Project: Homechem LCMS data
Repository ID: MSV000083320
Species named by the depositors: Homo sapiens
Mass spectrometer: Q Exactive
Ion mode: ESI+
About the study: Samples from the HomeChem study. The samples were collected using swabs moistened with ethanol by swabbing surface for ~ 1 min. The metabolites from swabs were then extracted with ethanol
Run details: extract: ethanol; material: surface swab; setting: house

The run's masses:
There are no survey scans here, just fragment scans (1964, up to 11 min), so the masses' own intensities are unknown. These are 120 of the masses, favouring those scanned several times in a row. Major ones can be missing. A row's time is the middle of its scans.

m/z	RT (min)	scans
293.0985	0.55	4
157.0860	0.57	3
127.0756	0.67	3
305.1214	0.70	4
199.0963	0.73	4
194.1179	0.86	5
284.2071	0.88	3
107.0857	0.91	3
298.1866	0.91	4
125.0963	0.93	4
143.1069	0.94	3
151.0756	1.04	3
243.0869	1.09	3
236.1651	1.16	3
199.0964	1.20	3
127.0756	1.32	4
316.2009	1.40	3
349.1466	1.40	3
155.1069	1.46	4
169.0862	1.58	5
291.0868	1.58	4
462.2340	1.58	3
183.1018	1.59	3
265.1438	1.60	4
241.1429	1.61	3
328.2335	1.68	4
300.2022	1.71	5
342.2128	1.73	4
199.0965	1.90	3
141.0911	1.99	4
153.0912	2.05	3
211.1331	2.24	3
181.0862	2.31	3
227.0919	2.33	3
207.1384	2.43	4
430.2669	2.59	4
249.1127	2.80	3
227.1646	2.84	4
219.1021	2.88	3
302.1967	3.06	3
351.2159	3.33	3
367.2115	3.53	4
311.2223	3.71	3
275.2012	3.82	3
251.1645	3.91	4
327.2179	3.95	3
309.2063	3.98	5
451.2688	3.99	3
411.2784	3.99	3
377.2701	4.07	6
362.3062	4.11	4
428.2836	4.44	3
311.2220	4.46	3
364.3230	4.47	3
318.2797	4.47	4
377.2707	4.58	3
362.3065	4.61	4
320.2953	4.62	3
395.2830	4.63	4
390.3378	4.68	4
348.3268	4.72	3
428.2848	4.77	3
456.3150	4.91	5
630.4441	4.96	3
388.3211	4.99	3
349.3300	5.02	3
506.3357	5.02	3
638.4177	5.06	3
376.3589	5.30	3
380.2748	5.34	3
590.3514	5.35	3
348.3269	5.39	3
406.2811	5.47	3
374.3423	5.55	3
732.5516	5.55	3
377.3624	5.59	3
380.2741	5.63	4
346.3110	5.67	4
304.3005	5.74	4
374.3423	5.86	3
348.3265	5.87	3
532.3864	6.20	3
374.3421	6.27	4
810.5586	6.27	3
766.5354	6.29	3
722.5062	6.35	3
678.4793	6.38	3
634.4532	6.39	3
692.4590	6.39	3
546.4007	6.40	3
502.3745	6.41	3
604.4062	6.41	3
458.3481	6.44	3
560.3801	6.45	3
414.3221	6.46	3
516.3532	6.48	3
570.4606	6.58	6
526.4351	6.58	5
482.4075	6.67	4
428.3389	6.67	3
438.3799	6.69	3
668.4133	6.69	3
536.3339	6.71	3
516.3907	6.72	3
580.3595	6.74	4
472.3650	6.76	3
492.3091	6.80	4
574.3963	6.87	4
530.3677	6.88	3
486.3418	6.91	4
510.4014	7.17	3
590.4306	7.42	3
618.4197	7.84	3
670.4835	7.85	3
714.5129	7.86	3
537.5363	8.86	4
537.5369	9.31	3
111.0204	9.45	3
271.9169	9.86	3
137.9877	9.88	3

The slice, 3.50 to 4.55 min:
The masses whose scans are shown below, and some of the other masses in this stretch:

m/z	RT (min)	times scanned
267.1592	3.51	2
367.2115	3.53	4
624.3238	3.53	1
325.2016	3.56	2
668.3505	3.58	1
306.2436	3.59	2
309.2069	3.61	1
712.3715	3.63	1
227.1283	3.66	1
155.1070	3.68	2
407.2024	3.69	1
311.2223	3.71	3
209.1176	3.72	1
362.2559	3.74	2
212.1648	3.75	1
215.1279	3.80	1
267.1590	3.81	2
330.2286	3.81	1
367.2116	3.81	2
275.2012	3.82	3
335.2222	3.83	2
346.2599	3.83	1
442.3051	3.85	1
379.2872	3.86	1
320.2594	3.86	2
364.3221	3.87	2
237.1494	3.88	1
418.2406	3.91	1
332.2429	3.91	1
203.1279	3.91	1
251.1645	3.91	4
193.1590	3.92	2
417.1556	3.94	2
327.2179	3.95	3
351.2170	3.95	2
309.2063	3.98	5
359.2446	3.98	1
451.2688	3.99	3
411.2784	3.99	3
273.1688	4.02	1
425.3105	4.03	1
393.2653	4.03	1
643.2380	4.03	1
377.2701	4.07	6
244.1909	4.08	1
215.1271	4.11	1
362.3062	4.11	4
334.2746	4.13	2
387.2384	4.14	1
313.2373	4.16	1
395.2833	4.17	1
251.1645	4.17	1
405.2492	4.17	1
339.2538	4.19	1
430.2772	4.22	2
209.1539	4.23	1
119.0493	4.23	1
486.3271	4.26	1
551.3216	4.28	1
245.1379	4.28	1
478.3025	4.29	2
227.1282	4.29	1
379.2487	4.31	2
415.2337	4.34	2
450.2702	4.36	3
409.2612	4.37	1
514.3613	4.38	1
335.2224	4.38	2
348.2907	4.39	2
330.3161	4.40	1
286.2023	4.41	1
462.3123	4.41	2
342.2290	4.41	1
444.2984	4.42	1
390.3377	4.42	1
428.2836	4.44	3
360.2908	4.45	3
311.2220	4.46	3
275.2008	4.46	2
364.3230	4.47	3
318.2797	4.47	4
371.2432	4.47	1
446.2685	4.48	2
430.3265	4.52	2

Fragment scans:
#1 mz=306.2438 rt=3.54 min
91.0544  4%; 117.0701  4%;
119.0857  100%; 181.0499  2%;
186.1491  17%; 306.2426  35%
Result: Ion formula C19H32NO2+; adduct and structure open.
Assigned peaks: 306.2426 C19H32NO2+ precursor | 186.1491 C10H20NO2+ | 119.0857 C9H11+

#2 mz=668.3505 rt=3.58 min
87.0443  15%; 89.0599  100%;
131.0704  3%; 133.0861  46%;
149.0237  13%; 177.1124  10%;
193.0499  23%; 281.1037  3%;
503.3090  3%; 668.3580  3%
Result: Formula candidates: C30H54NO15+ 0.64. Assuming C30H54NO15+: fragment formulas: 193.0499 C10H9O4+, 177.1124 C8H17O4+, 149.0237 C8H5O3+, 133.0861 C6H13O3+, 89.0599 C4H9O2+, 87.0443 C4H7O2+.

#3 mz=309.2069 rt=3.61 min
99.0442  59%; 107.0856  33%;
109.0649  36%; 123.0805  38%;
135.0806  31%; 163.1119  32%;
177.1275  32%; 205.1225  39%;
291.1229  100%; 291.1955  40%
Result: Ion formula probably C18H29O4+.
Assigned peaks: 291.1955 C18H27O3+ (H2O lost) | 205.1225 C13H17O2+ | 177.1275 C12H17O+ | 163.1119 C11H15O+ | 135.0806 C9H11O+ | 123.0805 C8H11O+ | 109.0649 C7H9O+ | 107.0856 C8H11+ | 99.0442 C5H7O2+

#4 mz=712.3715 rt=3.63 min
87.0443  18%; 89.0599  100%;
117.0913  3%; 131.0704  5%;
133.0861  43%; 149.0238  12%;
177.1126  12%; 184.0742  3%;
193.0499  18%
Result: By mass alone: 133.0861 C6H13O3+, 89.0599 C4H9O2+, 87.0443 C4H7O2+. Often a marker: 133.0861 (polyethylene glycol unit), 89.0599 (polyethylene glycol unit); isomers are possible.

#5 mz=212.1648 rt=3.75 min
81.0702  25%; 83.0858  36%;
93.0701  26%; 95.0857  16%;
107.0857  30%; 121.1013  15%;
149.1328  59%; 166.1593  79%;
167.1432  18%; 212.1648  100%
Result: Ion formula C12H22NO2+; adduct and structure open.
Assigned peaks: 212.1648 C12H22NO2+ precursor | 167.1432 C11H19O+ (CH3NO lost) | 166.1593 C11H20N+ (CH2O2 lost) | 149.1328 C11H17+ (CH5NO2 lost) | 121.1013 C9H13+ (C3H9NO2 lost) | 107.0857 C8H11+ | 95.0857 C7H11+ | 93.0701 C7H9+ | 83.0858 C6H11+ | 81.0702 C6H9+

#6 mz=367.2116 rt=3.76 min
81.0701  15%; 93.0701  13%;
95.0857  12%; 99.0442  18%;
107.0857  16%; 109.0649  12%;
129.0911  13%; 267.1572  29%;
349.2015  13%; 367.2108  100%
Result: Ion formula C20H31O6+; adduct and structure open. This scan alone may not settle the call.
Assigned peaks: 367.2108 C20H31O6+ precursor | 349.2015 C20H29O5+ (H2O lost) | 129.0911 C7H13O2+ | 109.0649 C7H9O+ | 107.0857 C8H11+ | 99.0442 C5H7O2+ | 95.0857 C7H11+ | 93.0701 C7H9+ | 81.0701 C6H9+

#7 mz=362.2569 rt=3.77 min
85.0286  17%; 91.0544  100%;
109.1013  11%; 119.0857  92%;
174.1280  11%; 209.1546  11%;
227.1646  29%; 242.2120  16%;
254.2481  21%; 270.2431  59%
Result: By mass alone: 174.1280 C12H16N+, 119.0857 C9H11+, 109.1013 C8H13+, 91.0544 C7H7+, 85.0286 C4H5O2+. Often a marker: 91.0544 (benzyl or tropylium); isomers are possible.

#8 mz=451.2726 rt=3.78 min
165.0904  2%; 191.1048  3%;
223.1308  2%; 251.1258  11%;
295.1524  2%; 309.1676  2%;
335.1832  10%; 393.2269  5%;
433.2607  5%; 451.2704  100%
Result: Neutral losses: H2O to 433.2607.

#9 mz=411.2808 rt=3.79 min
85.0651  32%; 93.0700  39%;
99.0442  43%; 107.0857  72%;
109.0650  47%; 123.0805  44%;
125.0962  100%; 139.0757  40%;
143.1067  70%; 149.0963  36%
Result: By mass alone: 149.0963 C10H13O+, 143.1067 C8H15O2+, 125.0962 C8H13O+, 123.0805 C8H11O+, 109.0650 C7H9O+, 107.0857 C8H11+, 99.0442 C5H7O2+, 93.0700 C7H9+, 85.0651 C5H9O+.

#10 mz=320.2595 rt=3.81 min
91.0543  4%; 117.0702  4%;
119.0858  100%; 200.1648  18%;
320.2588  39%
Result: Ion formula C20H34NO2+; adduct and structure open.
Assigned peaks: 320.2588 C20H34NO2+ precursor | 200.1648 C11H22NO2+ | 119.0858 C9H11+

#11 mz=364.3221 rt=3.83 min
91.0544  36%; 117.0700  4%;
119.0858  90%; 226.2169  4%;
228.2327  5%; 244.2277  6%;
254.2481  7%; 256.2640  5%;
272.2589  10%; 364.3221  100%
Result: Ion formula C23H42NO2+; adduct and structure open. Likely class: Benzene and substituted derivatives.
Assigned peaks: 364.3221 C23H42NO2+ precursor | 272.2589 C16H34NO2+ (C7H8 lost) | 256.2640 C16H34NO+ | 254.2481 C16H32NO+ | 244.2277 C14H30NO2+ | 228.2327 C14H30NO+ | 226.2169 C14H28NO+ | 119.0858 C9H11+ | 117.0700 C9H9+ | 91.0544 C7H7+

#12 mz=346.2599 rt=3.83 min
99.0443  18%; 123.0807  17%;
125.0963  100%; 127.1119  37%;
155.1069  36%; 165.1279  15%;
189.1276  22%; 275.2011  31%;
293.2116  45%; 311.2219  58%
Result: C18H36NO5+; most likely C18H32O5 as [M+NH4]+. No structure assigned.
Assigned peaks: 311.2219 C18H31O4+ (H2O + NH3 lost) | 293.2116 C18H29O3+ (2 H2O + NH3 lost) | 275.2011 C18H27O2+ | 189.1276 C13H17O+ | 165.1279 C11H17O+ | 155.1069 C9H15O2+ | 127.1119 C8H15O+ | 125.0963 C8H13O+ | 123.0807 C8H11O+ | 99.0443 C5H7O2+

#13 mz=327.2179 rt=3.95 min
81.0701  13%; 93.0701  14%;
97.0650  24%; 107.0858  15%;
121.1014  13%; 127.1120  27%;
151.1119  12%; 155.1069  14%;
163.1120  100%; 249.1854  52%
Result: C18H31O5+; most likely C18H30O5 as [M+H]+. No structure assigned.
Assigned peaks: 249.1854 C16H25O2+ (C2H6O3 lost) | 163.1120 C11H15O+ | 155.1069 C9H15O2+ | 151.1119 C10H15O+ | 127.1120 C8H15O+ | 121.1014 C9H13+ | 107.0858 C8H11+ | 97.0650 C6H9O+ | 93.0701 C7H9+ | 81.0701 C6H9+

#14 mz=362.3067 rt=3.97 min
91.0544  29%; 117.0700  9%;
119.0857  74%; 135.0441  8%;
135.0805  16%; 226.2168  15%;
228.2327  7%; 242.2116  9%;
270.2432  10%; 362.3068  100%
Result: Ion formula probably C23H40NO2+.
Assigned peaks: 362.3068 C23H40NO2+ precursor | 270.2432 C16H32NO2+ (C7H8 lost) | 242.2116 C14H28NO2+ | 228.2327 C14H30NO+ | 226.2168 C14H28NO+ | 135.0805 C9H11O+ | 135.0441 C8H7O2+ | 119.0857 C9H11+ | 117.0700 C9H9+ | 91.0544 C7H7+

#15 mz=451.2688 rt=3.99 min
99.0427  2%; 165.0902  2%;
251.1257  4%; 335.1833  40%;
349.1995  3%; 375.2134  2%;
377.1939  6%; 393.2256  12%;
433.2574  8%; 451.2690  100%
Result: Formula candidates: C23H40NaO7+ 0.32; C24H36N4NaO3+ 0.09. Neutral losses: H2O to 433.2574.

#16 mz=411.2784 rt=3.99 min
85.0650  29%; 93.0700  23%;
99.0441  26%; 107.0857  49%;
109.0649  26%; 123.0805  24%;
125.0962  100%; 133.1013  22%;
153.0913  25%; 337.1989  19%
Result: By mass alone: 133.1013 C10H13+, 125.0962 C8H13O+, 123.0805 C8H11O+, 109.0649 C7H9O+, 107.0857 C8H11+, 99.0441 C5H7O2+, 93.0700 C7H9+, 85.0650 C5H9O+.

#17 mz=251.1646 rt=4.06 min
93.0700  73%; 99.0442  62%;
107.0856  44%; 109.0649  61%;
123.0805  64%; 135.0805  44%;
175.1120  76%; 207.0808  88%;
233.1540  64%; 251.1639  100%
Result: Ion formula C15H23O3+; adduct and structure open.
Assigned peaks: 251.1639 C15H23O3+ precursor | 233.1540 C15H21O2+ (H2O lost) | 175.1120 C12H15O+ (C3H8O2 lost) | 135.0805 C9H11O+ | 123.0805 C8H11O+ | 109.0649 C7H9O+ | 107.0856 C8H11+ | 99.0442 C5H7O2+ | 93.0700 C7H9+

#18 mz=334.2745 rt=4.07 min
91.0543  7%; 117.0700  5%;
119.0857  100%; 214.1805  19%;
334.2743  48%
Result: C21H36NO2+; most likely C21H36NO2 as [M]+. No structure assigned. Likely class: Benzene and substituted derivatives.
Assigned peaks: 334.2743 C21H36NO2+ precursor | 214.1805 C12H24NO2+ | 119.0857 C9H11+ | 117.0700 C9H9+ | 91.0543 C7H7+
Possible structures for C21H36NO2 [M]+ (probability): CCc1ccc(C[N+](C)(C)CCCCCCCCCC(=O)O)cc1 (in silico) 0.13 | none of these 0.87

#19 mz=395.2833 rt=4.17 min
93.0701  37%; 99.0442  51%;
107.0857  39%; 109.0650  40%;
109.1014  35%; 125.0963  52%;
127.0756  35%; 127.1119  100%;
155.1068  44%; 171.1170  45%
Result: Formula candidates: C20H43O5S+ 0.32. By mass alone: 171.1170 C13H15+, 155.1068 C9H15O2+, 127.1119 C8H15O+, 127.0756 C7H11O2+, 125.0963 C8H13O+, 109.1014 C8H13+, 109.0650 C7H9O+, 107.0857 C8H11+, 99.0442 C5H7O2+, 93.0701 C7H9+.

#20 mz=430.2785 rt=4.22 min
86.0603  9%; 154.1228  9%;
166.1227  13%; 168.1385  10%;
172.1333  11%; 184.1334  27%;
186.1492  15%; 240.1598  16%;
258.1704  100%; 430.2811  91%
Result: Formula candidates: C20H41NNaO7+ 0.14. By mass alone: 168.1385 C10H18NO+, 154.1228 C9H16NO+, 86.0603 C4H8NO+.

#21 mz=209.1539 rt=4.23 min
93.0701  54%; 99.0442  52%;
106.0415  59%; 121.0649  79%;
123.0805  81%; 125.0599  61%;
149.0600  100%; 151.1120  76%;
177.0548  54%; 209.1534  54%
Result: C13H21O2+; most likely C13H20O2 as [M+H]+. No structure assigned.
Assigned peaks: 209.1534 C13H21O2+ precursor | 151.1120 C10H15O+ (C3H6O lost) | 125.0599 C7H9O2+ (C6H12 lost) | 123.0805 C8H11O+ (C5H10O lost) | 121.0649 C8H9O+ (C5H12O lost) | 106.0415 C7H6O+• | 99.0442 C5H7O2+ | 93.0701 C7H9+

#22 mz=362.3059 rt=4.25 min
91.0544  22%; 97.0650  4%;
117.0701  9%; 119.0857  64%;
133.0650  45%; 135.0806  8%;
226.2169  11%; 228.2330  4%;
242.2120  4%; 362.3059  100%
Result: Ion formula probably C23H40NO2+.
Assigned peaks: 362.3059 C23H40NO2+ precursor | 242.2120 C14H28NO2+ | 228.2330 C14H30NO+ | 226.2169 C14H28NO+ | 135.0806 C9H11O+ | 133.0650 C9H9O+ | 119.0857 C9H11+ | 117.0701 C9H9+ | 97.0650 C6H9O+ | 91.0544 C7H7+

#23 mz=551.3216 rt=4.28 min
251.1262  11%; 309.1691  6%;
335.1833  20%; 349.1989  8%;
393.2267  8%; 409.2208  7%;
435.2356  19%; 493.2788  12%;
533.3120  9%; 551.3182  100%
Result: Ion formula probably C28H48NaO9+.
Assigned peaks: 551.3182 C28H48NaO9+ precursor | 435.2356 C22H36NaO7+ | 349.1989 C18H30NaO5+ | 335.1833 C17H28NaO5+ | 251.1262 C12H20NaO4+

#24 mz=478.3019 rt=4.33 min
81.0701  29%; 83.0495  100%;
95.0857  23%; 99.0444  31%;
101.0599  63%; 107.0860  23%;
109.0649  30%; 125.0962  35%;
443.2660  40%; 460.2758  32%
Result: Ion formula probably C23H44NO9+.
Assigned peaks: 443.2660 C23H39O8+ (H2O + NH3 lost) | 125.0962 C8H13O+ | 109.0649 C7H9O+ | 107.0860 C8H11+ | 101.0599 C5H9O2+ | 99.0444 C5H7O2+ | 95.0857 C7H11+ | 83.0495 C5H7O+ | 81.0701 C6H9+

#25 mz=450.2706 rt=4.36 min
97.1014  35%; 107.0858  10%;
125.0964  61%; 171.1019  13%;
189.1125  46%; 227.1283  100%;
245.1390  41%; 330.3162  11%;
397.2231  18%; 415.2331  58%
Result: Ion formula probably C21H40NO9+.
Assigned peaks: 415.2331 C21H35O8+ (H2O + NH3 lost) | 397.2231 C21H33O7+ (2 H2O + NH3 lost) | 245.1390 C12H21O5+ | 227.1283 C12H19O4+ | 189.1125 C9H17O4+ | 171.1019 C9H15O3+ | 125.0964 C8H13O+ | 107.0858 C8H11+ | 97.1014 C7H13+

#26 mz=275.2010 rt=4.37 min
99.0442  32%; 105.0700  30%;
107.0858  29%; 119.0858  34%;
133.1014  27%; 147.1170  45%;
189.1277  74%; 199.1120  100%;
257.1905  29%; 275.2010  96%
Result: Ion formula C18H27O2+; adduct and structure open.
Assigned peaks: 275.2010 C18H27O2+ precursor | 257.1905 C18H25O+ (H2O lost) | 189.1277 C13H17O+ (C5H10O lost) | 147.1170 C11H15+ | 133.1014 C10H13+ | 119.0858 C9H11+ | 107.0858 C8H11+ | 105.0700 C8H9+ | 99.0442 C5H7O2+

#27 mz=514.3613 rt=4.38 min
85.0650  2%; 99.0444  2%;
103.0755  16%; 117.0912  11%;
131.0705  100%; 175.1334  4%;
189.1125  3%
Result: C24H52NO10+; most likely C24H48O10 as [M+NH4]+. No structure assigned. Likely class: Organooxygen compounds.
Assigned peaks: 175.1334 C9H19O3+ | 131.0705 C6H11O3+ | 117.0912 C6H13O2+ | 103.0755 C5H11O2+
Possible structures for C24H48O10 [M+NH4]+ (probability): CC(O)COC(C)COC(C)COC(C)COC(C)COC(C)COC(C)COC(C)C(=O)O (in silico) 0.13 | CC(O)COC(C)COC(C)COC(C)COC(C)COC(C)COC(C)COCCC(=O)O 0.10 | CC(O)COC(C)COC(C)COC(C)C(=O)OC(C)COC(C)COC(C)COC(C)CO 0.04 | none of these 0.73

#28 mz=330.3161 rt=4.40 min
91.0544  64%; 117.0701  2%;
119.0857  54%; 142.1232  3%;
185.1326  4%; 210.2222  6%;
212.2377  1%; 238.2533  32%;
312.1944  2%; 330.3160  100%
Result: Ion formula C23H40N+; adduct and structure open.
Assigned peaks: 330.3160 C23H40N+ precursor | 238.2533 C16H32N+ (C7H8 lost) | 210.2222 C14H28N+ | 119.0857 C9H11+ | 91.0544 C7H7+

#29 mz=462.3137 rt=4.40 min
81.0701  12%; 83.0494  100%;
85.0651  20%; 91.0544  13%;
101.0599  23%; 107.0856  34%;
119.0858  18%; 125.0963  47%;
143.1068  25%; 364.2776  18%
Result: Formula candidates: C27H45NO3P+ 0.17. By mass alone: 143.1068 C8H15O2+, 125.0963 C8H13O+, 119.0858 C9H11+, 107.0856 C8H11+, 101.0599 C5H9O2+, 91.0544 C7H7+, 85.0651 C5H9O+, 83.0494 C5H7O+, 81.0701 C6H9+.

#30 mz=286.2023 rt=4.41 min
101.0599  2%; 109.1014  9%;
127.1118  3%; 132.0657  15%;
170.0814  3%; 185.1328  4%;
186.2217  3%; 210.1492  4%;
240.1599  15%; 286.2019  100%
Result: Ion formula C15H28NO4+; adduct and structure open.
Assigned peaks: 286.2019 C15H28NO4+ precursor | 240.1599 C13H22NO3+ (C2H6O lost) | 210.1492 C12H20NO2+ (C3H8O2 lost) | 186.2217 C12H28N+ (C3O4 lost) | 185.1328 C14H17+ | 170.0814 C8H12NO3+ | 132.0657 C5H10NO3+ | 127.1118 C8H15O+ | 109.1014 C8H13+ | 101.0599 C5H9O2+

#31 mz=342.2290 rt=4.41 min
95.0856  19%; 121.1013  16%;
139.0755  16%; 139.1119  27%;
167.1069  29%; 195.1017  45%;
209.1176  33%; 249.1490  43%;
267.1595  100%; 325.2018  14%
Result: C18H32NO5+; most likely C18H28O5 as [M+NH4]+. No structure assigned.
Assigned peaks: 325.2018 C18H29O5+ (NH3 lost) | 267.1595 C15H23O4+ (C3H9NO lost) | 249.1490 C15H21O3+ | 209.1176 C12H17O3+ | 195.1017 C11H15O3+ | 167.1069 C10H15O2+ | 139.1119 C9H15O+ | 139.0755 C8H11O2+ | 121.1013 C9H13+ | 95.0856 C7H11+

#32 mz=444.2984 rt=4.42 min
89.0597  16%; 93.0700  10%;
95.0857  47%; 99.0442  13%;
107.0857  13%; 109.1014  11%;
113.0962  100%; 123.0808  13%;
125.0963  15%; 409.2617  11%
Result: Ion formula probably C23H42NO7+. This scan alone may not settle the call.
Assigned peaks: 125.0963 C8H13O+ | 123.0808 C8H11O+ | 113.0962 C7H13O+ | 109.1014 C8H13+ | 107.0857 C8H11+ | 99.0442 C5H7O2+ | 95.0857 C7H11+ | 93.0700 C7H9+ | 89.0597 C4H9O2+

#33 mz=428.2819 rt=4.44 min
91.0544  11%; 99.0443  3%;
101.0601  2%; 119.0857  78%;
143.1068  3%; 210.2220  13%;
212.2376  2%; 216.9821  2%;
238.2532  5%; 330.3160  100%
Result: Formula candidates: C23H42NO4S+ 0.66. The first would be C23H41NO4S as [M+H]+. Assuming C23H42NO4S+: peaks explained: 330.3160 C23H40N+, 238.2532 C16H32N+, 210.2220 C14H28N+, 119.0857 C9H11+, 91.0544 C7H7+.

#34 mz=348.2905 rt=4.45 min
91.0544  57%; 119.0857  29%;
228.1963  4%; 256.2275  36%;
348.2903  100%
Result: Ion formula C22H38NO2+; adduct and structure open.
Assigned peaks: 348.2903 C22H38NO2+ precursor | 256.2275 C15H30NO2+ (C7H8 lost) | 228.1963 C13H26NO2+ | 119.0857 C9H11+ | 91.0544 C7H7+

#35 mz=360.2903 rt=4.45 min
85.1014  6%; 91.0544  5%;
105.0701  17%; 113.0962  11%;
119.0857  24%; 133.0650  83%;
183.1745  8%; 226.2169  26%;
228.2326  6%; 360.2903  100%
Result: Ion formula C23H38NO2+; adduct and structure open. Likely class: Organooxygen compounds.
Assigned peaks: 360.2903 C23H38NO2+ precursor | 228.2326 C14H30NO+ | 226.2169 C14H28NO+ | 183.1745 C12H23O+ | 133.0650 C9H9O+ | 119.0857 C9H11+ | 113.0962 C7H13O+ | 105.0701 C8H9+ | 91.0544 C7H7+ | 85.1014 C6H13+

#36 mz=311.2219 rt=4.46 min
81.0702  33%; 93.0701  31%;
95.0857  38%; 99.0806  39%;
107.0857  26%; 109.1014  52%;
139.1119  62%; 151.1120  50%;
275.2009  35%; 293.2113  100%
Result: Ion formula C18H31O4+; adduct and structure open. Likely class: Fatty Acyls.
Assigned peaks: 293.2113 C18H29O3+ (H2O lost) | 275.2009 C18H27O2+ (2 H2O lost) | 151.1120 C10H15O+ | 139.1119 C9H15O+ | 109.1014 C8H13+ | 107.0857 C8H11+ | 99.0806 C6H11O+ | 95.0857 C7H11+ | 93.0701 C7H9+ | 81.0702 C6H9+

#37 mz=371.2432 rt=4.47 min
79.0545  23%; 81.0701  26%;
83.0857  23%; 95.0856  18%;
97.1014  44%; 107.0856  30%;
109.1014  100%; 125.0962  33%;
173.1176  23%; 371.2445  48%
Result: Ion formula C20H35O6+; adduct and structure open. This ion alone may not settle the call.
Assigned peaks: 371.2445 C20H35O6+ precursor | 173.1176 C9H17O3+ | 125.0962 C8H13O+ | 109.1014 C8H13+ | 107.0856 C8H11+ | 97.1014 C7H13+ | 95.0856 C7H11+ | 83.0857 C6H11+ | 81.0701 C6H9+ | 79.0545 C6H7+

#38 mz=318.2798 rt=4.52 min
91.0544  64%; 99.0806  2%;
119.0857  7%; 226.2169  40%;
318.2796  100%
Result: Ion formula C21H36NO+; adduct and structure open. Likely class: Benzene and substituted derivatives.
Assigned peaks: 318.2796 C21H36NO+ precursor | 226.2169 C14H28NO+ (C7H8 lost) | 119.0857 C9H11+ | 91.0544 C7H7+

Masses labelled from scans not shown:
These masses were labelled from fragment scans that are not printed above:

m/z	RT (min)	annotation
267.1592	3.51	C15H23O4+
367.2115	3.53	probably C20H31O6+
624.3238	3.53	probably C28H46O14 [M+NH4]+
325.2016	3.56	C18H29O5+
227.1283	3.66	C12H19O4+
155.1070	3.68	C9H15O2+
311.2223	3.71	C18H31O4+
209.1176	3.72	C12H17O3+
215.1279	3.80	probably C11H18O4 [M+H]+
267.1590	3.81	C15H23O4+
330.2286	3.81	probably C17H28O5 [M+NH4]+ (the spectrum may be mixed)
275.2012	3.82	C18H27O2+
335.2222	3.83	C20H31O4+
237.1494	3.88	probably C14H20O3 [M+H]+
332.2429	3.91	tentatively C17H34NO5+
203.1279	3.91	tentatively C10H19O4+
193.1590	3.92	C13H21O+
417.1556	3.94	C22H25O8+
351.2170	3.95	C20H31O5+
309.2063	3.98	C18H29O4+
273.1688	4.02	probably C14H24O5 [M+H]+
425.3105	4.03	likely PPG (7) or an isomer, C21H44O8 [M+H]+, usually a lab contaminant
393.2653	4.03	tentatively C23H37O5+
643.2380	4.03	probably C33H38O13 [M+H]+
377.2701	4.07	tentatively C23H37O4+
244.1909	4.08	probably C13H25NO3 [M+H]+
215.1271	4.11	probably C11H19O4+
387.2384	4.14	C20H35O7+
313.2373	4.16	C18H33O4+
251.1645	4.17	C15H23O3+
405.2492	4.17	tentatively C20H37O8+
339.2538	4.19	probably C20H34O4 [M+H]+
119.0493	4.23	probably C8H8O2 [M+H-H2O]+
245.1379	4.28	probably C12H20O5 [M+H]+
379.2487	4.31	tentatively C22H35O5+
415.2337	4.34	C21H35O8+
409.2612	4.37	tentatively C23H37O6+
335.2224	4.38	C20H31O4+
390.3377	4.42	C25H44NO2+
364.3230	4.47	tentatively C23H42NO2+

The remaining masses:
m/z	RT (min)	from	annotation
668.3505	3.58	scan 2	unknown
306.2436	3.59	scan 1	C19H32NO2+
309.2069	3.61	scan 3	tentatively C18H29O4+
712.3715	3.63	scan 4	unknown
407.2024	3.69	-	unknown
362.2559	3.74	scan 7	unknown
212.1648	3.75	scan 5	C12H22NO2+
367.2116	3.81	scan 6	probably C20H31O6+
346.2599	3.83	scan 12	probably C18H32O5 [M+NH4]+
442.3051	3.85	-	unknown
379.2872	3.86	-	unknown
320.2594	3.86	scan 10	C20H34NO2+
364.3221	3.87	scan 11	C23H42NO2+
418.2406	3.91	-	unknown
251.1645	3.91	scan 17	C15H23O3+
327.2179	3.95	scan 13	probably C18H30O5 [M+H]+
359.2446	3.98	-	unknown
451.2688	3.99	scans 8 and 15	unknown
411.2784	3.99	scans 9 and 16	unknown
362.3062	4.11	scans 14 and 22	tentatively C23H40NO2+
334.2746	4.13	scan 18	probably C21H36NO2 [M]+
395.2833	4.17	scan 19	unknown
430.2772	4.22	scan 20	unknown
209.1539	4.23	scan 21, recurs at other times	probably C13H20O2 [M+H]+ (perhaps background, or a peak's tail)
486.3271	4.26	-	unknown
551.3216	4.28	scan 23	tentatively C28H48NaO9+
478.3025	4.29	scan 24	tentatively C23H44NO9+
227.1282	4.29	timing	probably [M+H-H2O]+ of the molecule that gives 245.1379 (C12H20O5)
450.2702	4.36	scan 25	tentatively C21H40NO9+
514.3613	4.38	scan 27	probably C24H48O10 [M+NH4]+
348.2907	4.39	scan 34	C22H38NO2+
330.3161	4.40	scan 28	C23H40N+
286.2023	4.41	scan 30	C15H28NO4+
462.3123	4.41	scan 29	unknown
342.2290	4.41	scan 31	probably C18H28O5 [M+NH4]+
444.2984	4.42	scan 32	tentatively C23H42NO7+
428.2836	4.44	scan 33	unknown
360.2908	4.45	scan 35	C23H38NO2+
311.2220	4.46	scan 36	C18H31O4+
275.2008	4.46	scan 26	C18H27O2+
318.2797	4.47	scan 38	C21H36NO+
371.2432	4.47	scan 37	probably C20H35O6+
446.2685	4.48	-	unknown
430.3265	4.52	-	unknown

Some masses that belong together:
- At 4.28 min, 2 masses probably come from one molecule, C12H20O5: 245.1379 [M+H]+ and 227.1282 [M+H-H2O]+.